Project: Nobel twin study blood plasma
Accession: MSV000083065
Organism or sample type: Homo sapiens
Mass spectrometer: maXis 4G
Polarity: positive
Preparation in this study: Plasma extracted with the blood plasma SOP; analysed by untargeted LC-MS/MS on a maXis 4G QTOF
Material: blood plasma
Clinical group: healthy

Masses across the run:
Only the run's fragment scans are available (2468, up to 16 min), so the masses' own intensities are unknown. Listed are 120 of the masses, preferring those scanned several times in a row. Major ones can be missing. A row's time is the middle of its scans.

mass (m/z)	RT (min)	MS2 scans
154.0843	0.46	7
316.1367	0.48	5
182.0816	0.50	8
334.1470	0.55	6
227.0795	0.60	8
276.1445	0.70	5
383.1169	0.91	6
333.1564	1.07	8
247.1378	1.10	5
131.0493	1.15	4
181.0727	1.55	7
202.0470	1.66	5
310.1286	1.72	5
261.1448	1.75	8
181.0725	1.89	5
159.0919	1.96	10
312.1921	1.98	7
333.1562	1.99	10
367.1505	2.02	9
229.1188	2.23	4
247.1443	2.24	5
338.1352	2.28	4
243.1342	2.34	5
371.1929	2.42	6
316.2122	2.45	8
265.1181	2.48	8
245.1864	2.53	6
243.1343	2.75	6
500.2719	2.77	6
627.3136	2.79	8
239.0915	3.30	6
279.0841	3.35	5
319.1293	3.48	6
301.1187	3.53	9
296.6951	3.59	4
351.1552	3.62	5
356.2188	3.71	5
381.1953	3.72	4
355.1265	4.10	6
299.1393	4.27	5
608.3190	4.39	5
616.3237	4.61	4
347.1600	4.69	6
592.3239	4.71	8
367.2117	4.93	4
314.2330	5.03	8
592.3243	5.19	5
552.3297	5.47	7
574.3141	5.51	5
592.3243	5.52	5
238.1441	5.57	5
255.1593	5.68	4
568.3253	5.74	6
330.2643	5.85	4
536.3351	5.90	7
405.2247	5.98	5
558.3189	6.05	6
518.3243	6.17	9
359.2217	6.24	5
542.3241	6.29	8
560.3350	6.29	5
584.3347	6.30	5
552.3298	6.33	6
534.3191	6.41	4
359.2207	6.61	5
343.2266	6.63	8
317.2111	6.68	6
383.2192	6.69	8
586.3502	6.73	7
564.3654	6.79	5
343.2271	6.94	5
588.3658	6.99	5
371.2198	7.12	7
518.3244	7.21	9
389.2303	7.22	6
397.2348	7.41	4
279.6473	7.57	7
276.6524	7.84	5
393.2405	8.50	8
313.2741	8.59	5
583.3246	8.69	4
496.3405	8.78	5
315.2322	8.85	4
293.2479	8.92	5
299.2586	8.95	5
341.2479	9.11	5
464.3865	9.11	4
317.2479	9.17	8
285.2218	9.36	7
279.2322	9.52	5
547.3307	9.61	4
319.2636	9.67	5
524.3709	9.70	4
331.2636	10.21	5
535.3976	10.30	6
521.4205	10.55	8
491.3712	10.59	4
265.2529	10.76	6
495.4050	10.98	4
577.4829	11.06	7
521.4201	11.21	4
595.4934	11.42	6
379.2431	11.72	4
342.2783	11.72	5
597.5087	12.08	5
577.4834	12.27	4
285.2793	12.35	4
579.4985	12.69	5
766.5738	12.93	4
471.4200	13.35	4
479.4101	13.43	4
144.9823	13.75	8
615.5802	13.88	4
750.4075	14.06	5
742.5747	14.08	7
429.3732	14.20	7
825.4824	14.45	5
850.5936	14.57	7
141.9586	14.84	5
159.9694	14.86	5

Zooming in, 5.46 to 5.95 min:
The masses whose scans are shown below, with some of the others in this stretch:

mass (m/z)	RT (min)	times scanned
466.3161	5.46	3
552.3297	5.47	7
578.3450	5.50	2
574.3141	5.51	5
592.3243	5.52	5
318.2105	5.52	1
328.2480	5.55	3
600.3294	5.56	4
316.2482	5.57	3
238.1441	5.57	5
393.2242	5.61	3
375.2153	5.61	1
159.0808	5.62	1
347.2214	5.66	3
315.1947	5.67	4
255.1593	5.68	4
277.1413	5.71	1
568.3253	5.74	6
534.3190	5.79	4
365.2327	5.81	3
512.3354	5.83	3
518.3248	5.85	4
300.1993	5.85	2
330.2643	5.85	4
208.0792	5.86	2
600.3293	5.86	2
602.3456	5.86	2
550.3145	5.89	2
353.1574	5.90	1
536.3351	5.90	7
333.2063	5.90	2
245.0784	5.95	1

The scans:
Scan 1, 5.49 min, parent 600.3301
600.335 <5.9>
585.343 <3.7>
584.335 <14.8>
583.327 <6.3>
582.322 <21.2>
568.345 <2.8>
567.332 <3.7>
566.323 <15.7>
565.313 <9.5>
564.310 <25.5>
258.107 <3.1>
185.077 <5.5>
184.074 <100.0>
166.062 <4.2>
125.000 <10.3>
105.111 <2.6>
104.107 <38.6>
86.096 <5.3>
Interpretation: Lipid LPC 22:6;O2 (C30H50NO9P, [M+H]+); chains and positions are not fixed. Confidence 0.92.
Fragment ions: 86.096 C5H12N+ | 104.107 C5H14NO+ | 125.000 C2H6O4P+ | 166.062 C5H13NO3P+ | 184.074 C5H15NO4P+ | 564.310 C30H47NO7P+ (loss of 2 H2O) | 600.335 C30H51NO9P+ (precursor)

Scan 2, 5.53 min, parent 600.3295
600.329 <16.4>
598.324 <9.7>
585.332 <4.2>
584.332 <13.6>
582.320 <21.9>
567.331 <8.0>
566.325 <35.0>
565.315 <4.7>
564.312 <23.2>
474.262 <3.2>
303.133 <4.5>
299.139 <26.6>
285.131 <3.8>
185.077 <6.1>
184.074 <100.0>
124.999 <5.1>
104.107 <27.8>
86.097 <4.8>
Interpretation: Likely the lipid LPC 22:6;O2 (C30H50NO9P, [M+H]+). Confidence 0.88.
Fragment ions: 86.097 C5H12N+ | 104.107 C5H14NO+ | 124.999 C2H6O4P+ | 184.074 C5H15NO4P+ | 582.320 C30H49NO8P+ (loss of H2O)

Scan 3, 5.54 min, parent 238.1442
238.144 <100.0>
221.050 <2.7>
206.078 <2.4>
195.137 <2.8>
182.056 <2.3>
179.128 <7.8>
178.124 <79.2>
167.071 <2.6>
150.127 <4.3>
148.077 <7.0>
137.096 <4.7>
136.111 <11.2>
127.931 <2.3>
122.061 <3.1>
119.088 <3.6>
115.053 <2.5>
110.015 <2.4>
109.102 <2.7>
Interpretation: C13H20NO3+; most likely C13H19NO3 as [M+H]+. No structure assigned. This scan alone may not settle the call. Confidence 0.82.
Fragment ions: 137.096 C9H13O+ | 150.127 C10H16N+ (loss of C3H4O3) | 178.124 C11H16NO+ (loss of C2H4O2) | 238.144 C13H20NO3+ (precursor)

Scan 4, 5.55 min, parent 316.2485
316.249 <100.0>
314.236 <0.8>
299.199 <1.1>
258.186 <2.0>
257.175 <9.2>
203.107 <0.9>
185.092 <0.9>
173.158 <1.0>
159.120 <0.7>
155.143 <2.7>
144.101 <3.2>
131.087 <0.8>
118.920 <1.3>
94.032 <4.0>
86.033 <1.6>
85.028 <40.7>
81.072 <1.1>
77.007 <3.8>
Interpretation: acylcarnitine; CAR 10:0; C17H33NO4; [M+H]+.
Fragment ions: 85.028 C4H5O2+ | 144.101 C7H14NO2+ | 155.143 C10H19O+ | 257.175 C14H25O4+ (loss of C3H9N) | 316.249 C17H34NO4+ (precursor)

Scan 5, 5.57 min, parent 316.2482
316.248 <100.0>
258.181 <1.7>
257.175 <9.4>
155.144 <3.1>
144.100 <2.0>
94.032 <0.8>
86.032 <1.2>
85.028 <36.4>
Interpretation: Composition C17H34NO4+; not identified further. Confidence 1.00. Class: Fatty Acyls.
Fragment ions: 85.028 C4H5O2+ | 155.144 C10H19O+ | 257.175 C14H25O4+ (loss of C3H9N) | 316.248 C17H34NO4+ (precursor)

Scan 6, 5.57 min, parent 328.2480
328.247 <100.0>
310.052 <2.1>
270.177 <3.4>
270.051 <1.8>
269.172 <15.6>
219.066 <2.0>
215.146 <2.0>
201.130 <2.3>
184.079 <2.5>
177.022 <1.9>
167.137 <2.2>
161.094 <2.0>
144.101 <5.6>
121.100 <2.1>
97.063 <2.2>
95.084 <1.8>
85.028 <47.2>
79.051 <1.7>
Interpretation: Ion formula probably C18H34NO4+. Confidence 0.80.
Fragment ions: 85.028 C4H5O2+ | 121.100 C9H13+ | 328.247 C18H34NO4+ (precursor)

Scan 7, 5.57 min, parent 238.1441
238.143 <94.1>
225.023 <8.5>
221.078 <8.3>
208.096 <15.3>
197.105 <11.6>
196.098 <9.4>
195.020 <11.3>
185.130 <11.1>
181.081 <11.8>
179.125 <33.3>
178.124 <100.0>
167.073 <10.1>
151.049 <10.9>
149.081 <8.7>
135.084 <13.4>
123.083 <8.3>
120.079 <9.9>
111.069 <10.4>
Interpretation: Ion formula probably C13H20NO3+.

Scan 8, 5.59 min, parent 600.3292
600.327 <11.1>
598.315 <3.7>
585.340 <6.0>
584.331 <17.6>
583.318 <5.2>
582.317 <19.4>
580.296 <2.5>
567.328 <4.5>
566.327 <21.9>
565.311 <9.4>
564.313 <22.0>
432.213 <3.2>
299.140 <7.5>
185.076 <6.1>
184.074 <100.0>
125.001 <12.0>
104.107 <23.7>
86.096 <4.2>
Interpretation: Lipid LPC 22:6;O2 (C30H50NO9P, [M+H]+); chains and positions are not fixed. Confidence 0.91.
Fragment ions: 86.096 C5H12N+ | 104.107 C5H14NO+ | 125.001 C2H6O4P+ | 184.074 C5H15NO4P+ | 600.327 C30H51NO9P+ (precursor)

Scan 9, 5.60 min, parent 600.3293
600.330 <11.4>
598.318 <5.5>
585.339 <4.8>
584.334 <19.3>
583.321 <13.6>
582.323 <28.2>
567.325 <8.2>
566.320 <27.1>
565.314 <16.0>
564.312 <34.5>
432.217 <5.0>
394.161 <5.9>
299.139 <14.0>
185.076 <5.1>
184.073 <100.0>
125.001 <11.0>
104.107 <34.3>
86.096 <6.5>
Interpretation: Composition C30H51NO9P+; not identified further. This scan alone may not settle the call.

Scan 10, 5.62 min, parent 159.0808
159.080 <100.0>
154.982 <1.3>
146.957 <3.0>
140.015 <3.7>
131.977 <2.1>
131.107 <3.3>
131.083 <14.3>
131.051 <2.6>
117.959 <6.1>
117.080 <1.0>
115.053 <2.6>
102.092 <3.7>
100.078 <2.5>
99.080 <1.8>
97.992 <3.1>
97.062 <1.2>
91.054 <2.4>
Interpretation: C11H11O+; most likely C11H10O as [M+H]+. No structure assigned.

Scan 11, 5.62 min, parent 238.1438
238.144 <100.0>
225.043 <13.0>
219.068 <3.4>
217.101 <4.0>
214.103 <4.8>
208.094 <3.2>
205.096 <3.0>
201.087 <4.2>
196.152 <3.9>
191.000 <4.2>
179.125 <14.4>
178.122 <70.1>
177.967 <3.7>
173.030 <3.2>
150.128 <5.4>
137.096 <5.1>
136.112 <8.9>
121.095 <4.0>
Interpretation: Ion formula probably C13H20NO3+. Confidence 0.80.
Fragment ions: 136.112 C9H14N+ | 137.096 C9H13O+ | 150.128 C10H16N+ (loss of C3H4O3) | 178.122 C11H16NO+ (loss of C2H4O2) | 238.144 C13H20NO3+ (precursor)

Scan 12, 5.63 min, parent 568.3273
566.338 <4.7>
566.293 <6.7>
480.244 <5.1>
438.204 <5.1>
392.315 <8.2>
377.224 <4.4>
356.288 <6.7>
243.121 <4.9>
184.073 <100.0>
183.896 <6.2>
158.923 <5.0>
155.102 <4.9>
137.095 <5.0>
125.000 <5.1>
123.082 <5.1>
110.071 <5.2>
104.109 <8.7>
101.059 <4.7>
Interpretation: A weak lead: PC 18:1;O2, C26H50NO10P, [M+H]+. This scan alone may not settle the call. Confidence 0.51.
Fragment ions: 125.000 C2H6O4P+ | 184.073 C5H15NO4P+ | 392.315 C24H42NO3+

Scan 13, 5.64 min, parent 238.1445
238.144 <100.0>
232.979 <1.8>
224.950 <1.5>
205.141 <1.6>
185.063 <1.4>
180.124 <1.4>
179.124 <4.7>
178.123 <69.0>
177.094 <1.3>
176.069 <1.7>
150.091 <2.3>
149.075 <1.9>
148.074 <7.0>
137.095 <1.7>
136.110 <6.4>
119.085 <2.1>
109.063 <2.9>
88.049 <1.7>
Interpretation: C13H20NO3+; most likely C13H19NO3 as [M+H]+. No structure assigned. This scan alone may not settle the call. Confidence 0.83.
Fragment ions: 178.123 C11H16NO+ (loss of C2H4O2) | 238.144 C13H20NO3+ (precursor)

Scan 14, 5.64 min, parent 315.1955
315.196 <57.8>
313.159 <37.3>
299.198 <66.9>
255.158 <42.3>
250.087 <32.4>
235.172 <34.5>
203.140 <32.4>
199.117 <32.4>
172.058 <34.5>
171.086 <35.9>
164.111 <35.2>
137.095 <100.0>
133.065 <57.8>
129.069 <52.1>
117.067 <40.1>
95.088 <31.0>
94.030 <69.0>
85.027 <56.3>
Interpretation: Composition C20H27O3+; not identified further. Much of the strong signal is not assigned to this ion.

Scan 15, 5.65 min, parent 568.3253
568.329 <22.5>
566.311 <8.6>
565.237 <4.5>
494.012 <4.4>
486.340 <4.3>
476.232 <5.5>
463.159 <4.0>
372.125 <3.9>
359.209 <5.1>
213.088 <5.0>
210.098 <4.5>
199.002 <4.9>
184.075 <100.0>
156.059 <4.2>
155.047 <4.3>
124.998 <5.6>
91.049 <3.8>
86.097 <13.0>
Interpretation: Ion formula probably C26H51NO10P+. This scan alone may not settle the call.

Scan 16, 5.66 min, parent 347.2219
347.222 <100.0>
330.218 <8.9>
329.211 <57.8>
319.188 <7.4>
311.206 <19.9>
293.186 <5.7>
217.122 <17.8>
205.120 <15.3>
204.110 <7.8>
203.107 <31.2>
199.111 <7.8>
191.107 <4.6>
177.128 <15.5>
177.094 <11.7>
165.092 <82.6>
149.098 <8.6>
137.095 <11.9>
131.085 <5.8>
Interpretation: C21H31O4+; most likely C21H30O4 as [M+H]+. No structure assigned. Confidence 0.93.
Fragment ions: 131.085 C10H11+ | 137.095 C9H13O+ | 165.092 C10H13O2+ | 177.128 C12H17O+ | 191.107 C12H15O2+ | 199.111 C14H15O+ | 203.107 C13H15O2+ | 217.122 C14H17O2+ | 329.211 C21H29O3+ (loss of H2O) | 347.222 C21H31O4+ (precursor)
Candidates for C21H30O4 [M+H]+, with the chance of each: Cc1c(C)c2c(c(C)c1O)C=CC(C)(CCCC(C)CCC(=O)O)O2 (in silico), p=13% | something else, p=87%

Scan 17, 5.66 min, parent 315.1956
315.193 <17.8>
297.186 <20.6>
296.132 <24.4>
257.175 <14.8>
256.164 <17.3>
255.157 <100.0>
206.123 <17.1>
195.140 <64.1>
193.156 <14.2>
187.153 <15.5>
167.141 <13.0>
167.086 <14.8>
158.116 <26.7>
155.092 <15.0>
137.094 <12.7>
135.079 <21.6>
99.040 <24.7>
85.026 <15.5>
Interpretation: Ion formula probably C20H27O3+. Much of the strong signal is not assigned to this ion.

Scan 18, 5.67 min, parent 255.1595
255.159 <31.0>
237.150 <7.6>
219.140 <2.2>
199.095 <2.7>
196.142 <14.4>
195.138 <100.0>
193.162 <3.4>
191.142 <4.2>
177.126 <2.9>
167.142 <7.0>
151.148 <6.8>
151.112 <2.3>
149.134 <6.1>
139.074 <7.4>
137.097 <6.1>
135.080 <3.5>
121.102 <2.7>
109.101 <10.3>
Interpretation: C14H23O4+; most likely C14H22O4 as [M+H]+. No structure assigned. This scan alone may not settle the call. Confidence 0.76.
Fragment ions: 109.101 C8H13+ | 137.097 C9H13O+ | 151.148 C11H19+ | 195.138 C12H19O2+ (loss of C2H4O2) | 255.159 C14H23O4+ (precursor)

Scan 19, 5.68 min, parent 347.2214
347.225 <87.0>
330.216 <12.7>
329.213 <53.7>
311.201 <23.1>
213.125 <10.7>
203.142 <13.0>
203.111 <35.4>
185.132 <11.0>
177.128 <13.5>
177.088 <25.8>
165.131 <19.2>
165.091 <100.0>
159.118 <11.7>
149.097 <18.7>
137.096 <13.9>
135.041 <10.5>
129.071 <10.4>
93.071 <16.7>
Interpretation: Neutral losses: 2 H2O to 311.201. Fragments with one fitting formula: 165.091 C10H13O2+, 137.096 C9H13O+, 129.071 C10H9+.

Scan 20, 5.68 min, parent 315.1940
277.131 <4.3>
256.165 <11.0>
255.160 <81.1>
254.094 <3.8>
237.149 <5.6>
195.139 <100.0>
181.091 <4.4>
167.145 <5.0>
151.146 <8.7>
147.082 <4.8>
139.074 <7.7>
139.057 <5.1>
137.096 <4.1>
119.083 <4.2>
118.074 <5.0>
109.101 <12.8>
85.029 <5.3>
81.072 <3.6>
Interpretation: Fragments with one fitting formula: 109.101 C8H13+, 85.029 C4H5O2+.

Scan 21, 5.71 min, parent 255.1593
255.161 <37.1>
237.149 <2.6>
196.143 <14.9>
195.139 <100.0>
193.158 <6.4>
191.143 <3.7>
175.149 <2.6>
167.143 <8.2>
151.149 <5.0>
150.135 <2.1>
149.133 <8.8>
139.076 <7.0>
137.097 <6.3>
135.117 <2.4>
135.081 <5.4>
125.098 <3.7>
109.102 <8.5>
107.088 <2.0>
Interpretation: Composition C14H23O4+; not identified further. Confidence 0.99.
Fragment ions: 109.102 C8H13+ | 135.081 C9H11O+ | 137.097 C9H13O+ | 139.076 C8H11O2+ | 149.133 C11H17+ | 151.149 C11H19+ | 167.143 C11H19O+ (loss of C3H4O3) | 193.158 C13H21O+ (loss of CH2O3) | 195.139 C12H19O2+ (loss of C2H4O2) | 255.161 C14H23O4+ (precursor)

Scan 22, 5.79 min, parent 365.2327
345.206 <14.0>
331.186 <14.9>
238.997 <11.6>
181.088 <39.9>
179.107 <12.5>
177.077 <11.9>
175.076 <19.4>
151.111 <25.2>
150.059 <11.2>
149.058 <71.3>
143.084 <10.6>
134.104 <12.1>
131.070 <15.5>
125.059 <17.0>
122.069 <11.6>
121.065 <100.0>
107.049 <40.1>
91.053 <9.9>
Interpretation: Composition C21H33O5+; not identified further. Confidence 0.93.
Fragment ions: 107.049 C7H7O+ | 121.065 C8H9O+ | 125.059 C7H9O2+ | 131.070 C6H11O3+ | 151.111 C10H15O+ | 175.076 C11H11O2+ | 179.107 C11H15O2+

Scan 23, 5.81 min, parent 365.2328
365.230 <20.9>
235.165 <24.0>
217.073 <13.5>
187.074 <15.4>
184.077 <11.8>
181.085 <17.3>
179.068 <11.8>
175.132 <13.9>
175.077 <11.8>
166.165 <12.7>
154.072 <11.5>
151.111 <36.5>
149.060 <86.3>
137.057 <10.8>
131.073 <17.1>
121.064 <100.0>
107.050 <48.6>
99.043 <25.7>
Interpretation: Composition C21H33O5+; not identified further. Confidence 0.96.
Fragment ions: 107.050 C7H7O+ | 121.064 C8H9O+ | 149.060 C9H9O2+ | 151.111 C10H15O+ | 175.132 C9H19O3+ | 365.230 C21H33O5+ (precursor)

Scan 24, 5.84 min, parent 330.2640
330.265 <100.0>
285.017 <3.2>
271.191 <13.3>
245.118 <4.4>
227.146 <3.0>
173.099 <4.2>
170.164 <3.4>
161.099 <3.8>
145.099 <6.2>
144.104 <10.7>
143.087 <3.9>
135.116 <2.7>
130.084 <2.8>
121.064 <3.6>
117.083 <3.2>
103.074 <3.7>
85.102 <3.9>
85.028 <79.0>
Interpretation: Composition C18H36NO4+; not identified further. Confidence 0.97. Class: Fatty Acyls.
Fragment ions: 85.028 C4H5O2+ | 121.064 C8H9O+ | 271.191 C15H27O4+ (loss of C3H9N) | 330.265 C18H36NO4+ (precursor)

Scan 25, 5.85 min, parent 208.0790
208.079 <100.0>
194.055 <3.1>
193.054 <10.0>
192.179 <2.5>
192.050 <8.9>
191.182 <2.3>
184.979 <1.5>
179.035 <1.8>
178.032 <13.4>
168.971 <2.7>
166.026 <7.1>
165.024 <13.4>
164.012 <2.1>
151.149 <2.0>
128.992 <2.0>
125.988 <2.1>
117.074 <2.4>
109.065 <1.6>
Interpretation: Ion formula probably C11H14NOS+. The call may need more than this one scan.

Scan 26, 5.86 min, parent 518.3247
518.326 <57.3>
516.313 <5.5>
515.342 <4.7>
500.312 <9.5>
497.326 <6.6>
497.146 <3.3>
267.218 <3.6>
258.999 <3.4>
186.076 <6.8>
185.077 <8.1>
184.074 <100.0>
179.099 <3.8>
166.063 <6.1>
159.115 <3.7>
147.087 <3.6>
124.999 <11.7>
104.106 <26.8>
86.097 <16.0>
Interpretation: Lipid: LPC 18:3 (C26H48NO7P, [M+H]+). The chain is known only by its carbons and double bonds.
Fragment ions: 86.097 C5H12N+ | 124.999 C2H6O4P+ | 166.063 C5H13NO3P+ | 184.074 C5H15NO4P+ | 518.326 C26H49NO7P+ (precursor)

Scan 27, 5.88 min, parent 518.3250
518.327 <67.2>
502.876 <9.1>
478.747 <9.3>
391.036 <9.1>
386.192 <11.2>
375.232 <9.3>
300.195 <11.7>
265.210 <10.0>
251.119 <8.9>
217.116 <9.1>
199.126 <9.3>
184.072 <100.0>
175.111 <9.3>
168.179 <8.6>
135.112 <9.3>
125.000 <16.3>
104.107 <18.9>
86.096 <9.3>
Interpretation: [M+H]+ of LPC 18:3, C26H48NO7P (rule-based lipid annotation).
Fragment ions: 86.096 C5H12N+ | 104.107 C5H14NO+ | 125.000 C2H6O4P+ | 175.111 C12H15O+ | 518.327 C26H49NO7P+ (precursor)

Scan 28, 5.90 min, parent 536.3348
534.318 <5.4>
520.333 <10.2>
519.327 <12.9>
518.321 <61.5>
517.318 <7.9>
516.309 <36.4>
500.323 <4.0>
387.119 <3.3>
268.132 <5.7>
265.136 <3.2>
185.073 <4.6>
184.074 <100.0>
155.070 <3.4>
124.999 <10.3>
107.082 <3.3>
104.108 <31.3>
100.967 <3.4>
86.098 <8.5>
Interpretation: C26H51NO8P+; most likely C26H50NO8P as [M+H]+. No structure assigned. Confidence 0.77. Class: Glycerophospholipids.
Fragment ions: 104.108 C5H14NO+ | 184.074 C5H15NO4P+

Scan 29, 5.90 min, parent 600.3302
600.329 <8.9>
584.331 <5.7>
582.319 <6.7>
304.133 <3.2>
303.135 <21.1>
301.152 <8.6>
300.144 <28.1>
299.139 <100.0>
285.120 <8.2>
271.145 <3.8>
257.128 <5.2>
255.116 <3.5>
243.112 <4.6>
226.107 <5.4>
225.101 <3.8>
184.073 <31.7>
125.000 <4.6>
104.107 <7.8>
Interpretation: Ion formula probably C30H51NO9P+.

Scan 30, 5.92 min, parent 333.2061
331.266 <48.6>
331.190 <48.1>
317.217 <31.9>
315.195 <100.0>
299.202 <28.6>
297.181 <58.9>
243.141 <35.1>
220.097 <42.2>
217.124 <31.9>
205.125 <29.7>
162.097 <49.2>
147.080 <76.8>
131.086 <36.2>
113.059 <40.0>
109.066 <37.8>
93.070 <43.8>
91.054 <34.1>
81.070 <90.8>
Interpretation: Ranked ion formulas (unconfirmed): C20H29O4+, score 0.92. The first would be C20H28O4 as [M+H]+. Assuming C20H29O4+: fragments: 315.195 C20H27O3+, 147.080 C10H11O+, 131.086 C10H11+, 93.070 C7H9+, 91.054 C7H7+, 81.070 C6H9+. Neutral losses: H2O to 315.195.

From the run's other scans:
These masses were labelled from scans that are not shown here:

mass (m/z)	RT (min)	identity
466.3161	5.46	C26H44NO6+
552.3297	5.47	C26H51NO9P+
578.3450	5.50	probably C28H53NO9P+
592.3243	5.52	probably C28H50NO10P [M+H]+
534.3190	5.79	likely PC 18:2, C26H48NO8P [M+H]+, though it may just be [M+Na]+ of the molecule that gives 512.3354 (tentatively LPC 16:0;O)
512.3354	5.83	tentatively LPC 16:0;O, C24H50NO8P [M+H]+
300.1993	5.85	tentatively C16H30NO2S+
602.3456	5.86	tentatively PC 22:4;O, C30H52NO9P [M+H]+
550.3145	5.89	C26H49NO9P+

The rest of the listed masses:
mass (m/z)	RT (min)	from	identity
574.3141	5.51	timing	probably [M+H-H2O]+ of the molecule that gives 592.3243 (C28H50NO10P)
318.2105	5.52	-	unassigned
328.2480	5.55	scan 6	tentatively C18H34NO4+
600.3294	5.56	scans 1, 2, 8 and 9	LPC 22:6;O2, C30H50NO9P [M+H]+
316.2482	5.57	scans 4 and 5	CAR 10:0, C17H33NO4 [M+H]+
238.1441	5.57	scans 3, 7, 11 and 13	probably C13H19NO3 [M+H]+
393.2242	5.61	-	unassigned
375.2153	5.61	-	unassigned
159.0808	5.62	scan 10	probably C11H10O [M+H]+
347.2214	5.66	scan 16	probably C21H30O4 [M+H]+
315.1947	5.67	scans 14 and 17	probably C20H27O3+ (the spectrum may be mixed)
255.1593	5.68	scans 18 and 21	probably C14H22O4 [M+H]+
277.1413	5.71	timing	probably [M+Na]+ of the molecule that gives 255.1593 (C14H22O4)
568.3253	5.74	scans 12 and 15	tentatively PC 18:1;O2, C26H50NO10P [M+H]+
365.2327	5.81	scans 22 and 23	C21H33O5+
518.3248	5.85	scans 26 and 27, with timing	LPC 18:3, C26H48NO7P [M+H]+, though it may just be [M+H-H2O]+ of the molecule that gives 536.3351 (C26H50NO8P)
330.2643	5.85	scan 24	C18H36NO4+
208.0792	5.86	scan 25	tentatively C11H14NOS+
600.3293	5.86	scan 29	tentatively C30H51NO9P+
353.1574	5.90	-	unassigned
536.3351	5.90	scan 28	probably C26H50NO8P [M+H]+
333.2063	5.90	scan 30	unassigned
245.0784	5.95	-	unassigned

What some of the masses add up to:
- At 5.52 min, 2 masses probably come from one molecule, C28H50NO10P: 592.3243 [M+H]+ and 574.3141 [M+H-H2O]+.
- At 5.68 min, 2 masses probably come from one molecule, C14H22O4: 255.1593 [M+H]+ and 277.1413 [M+Na]+.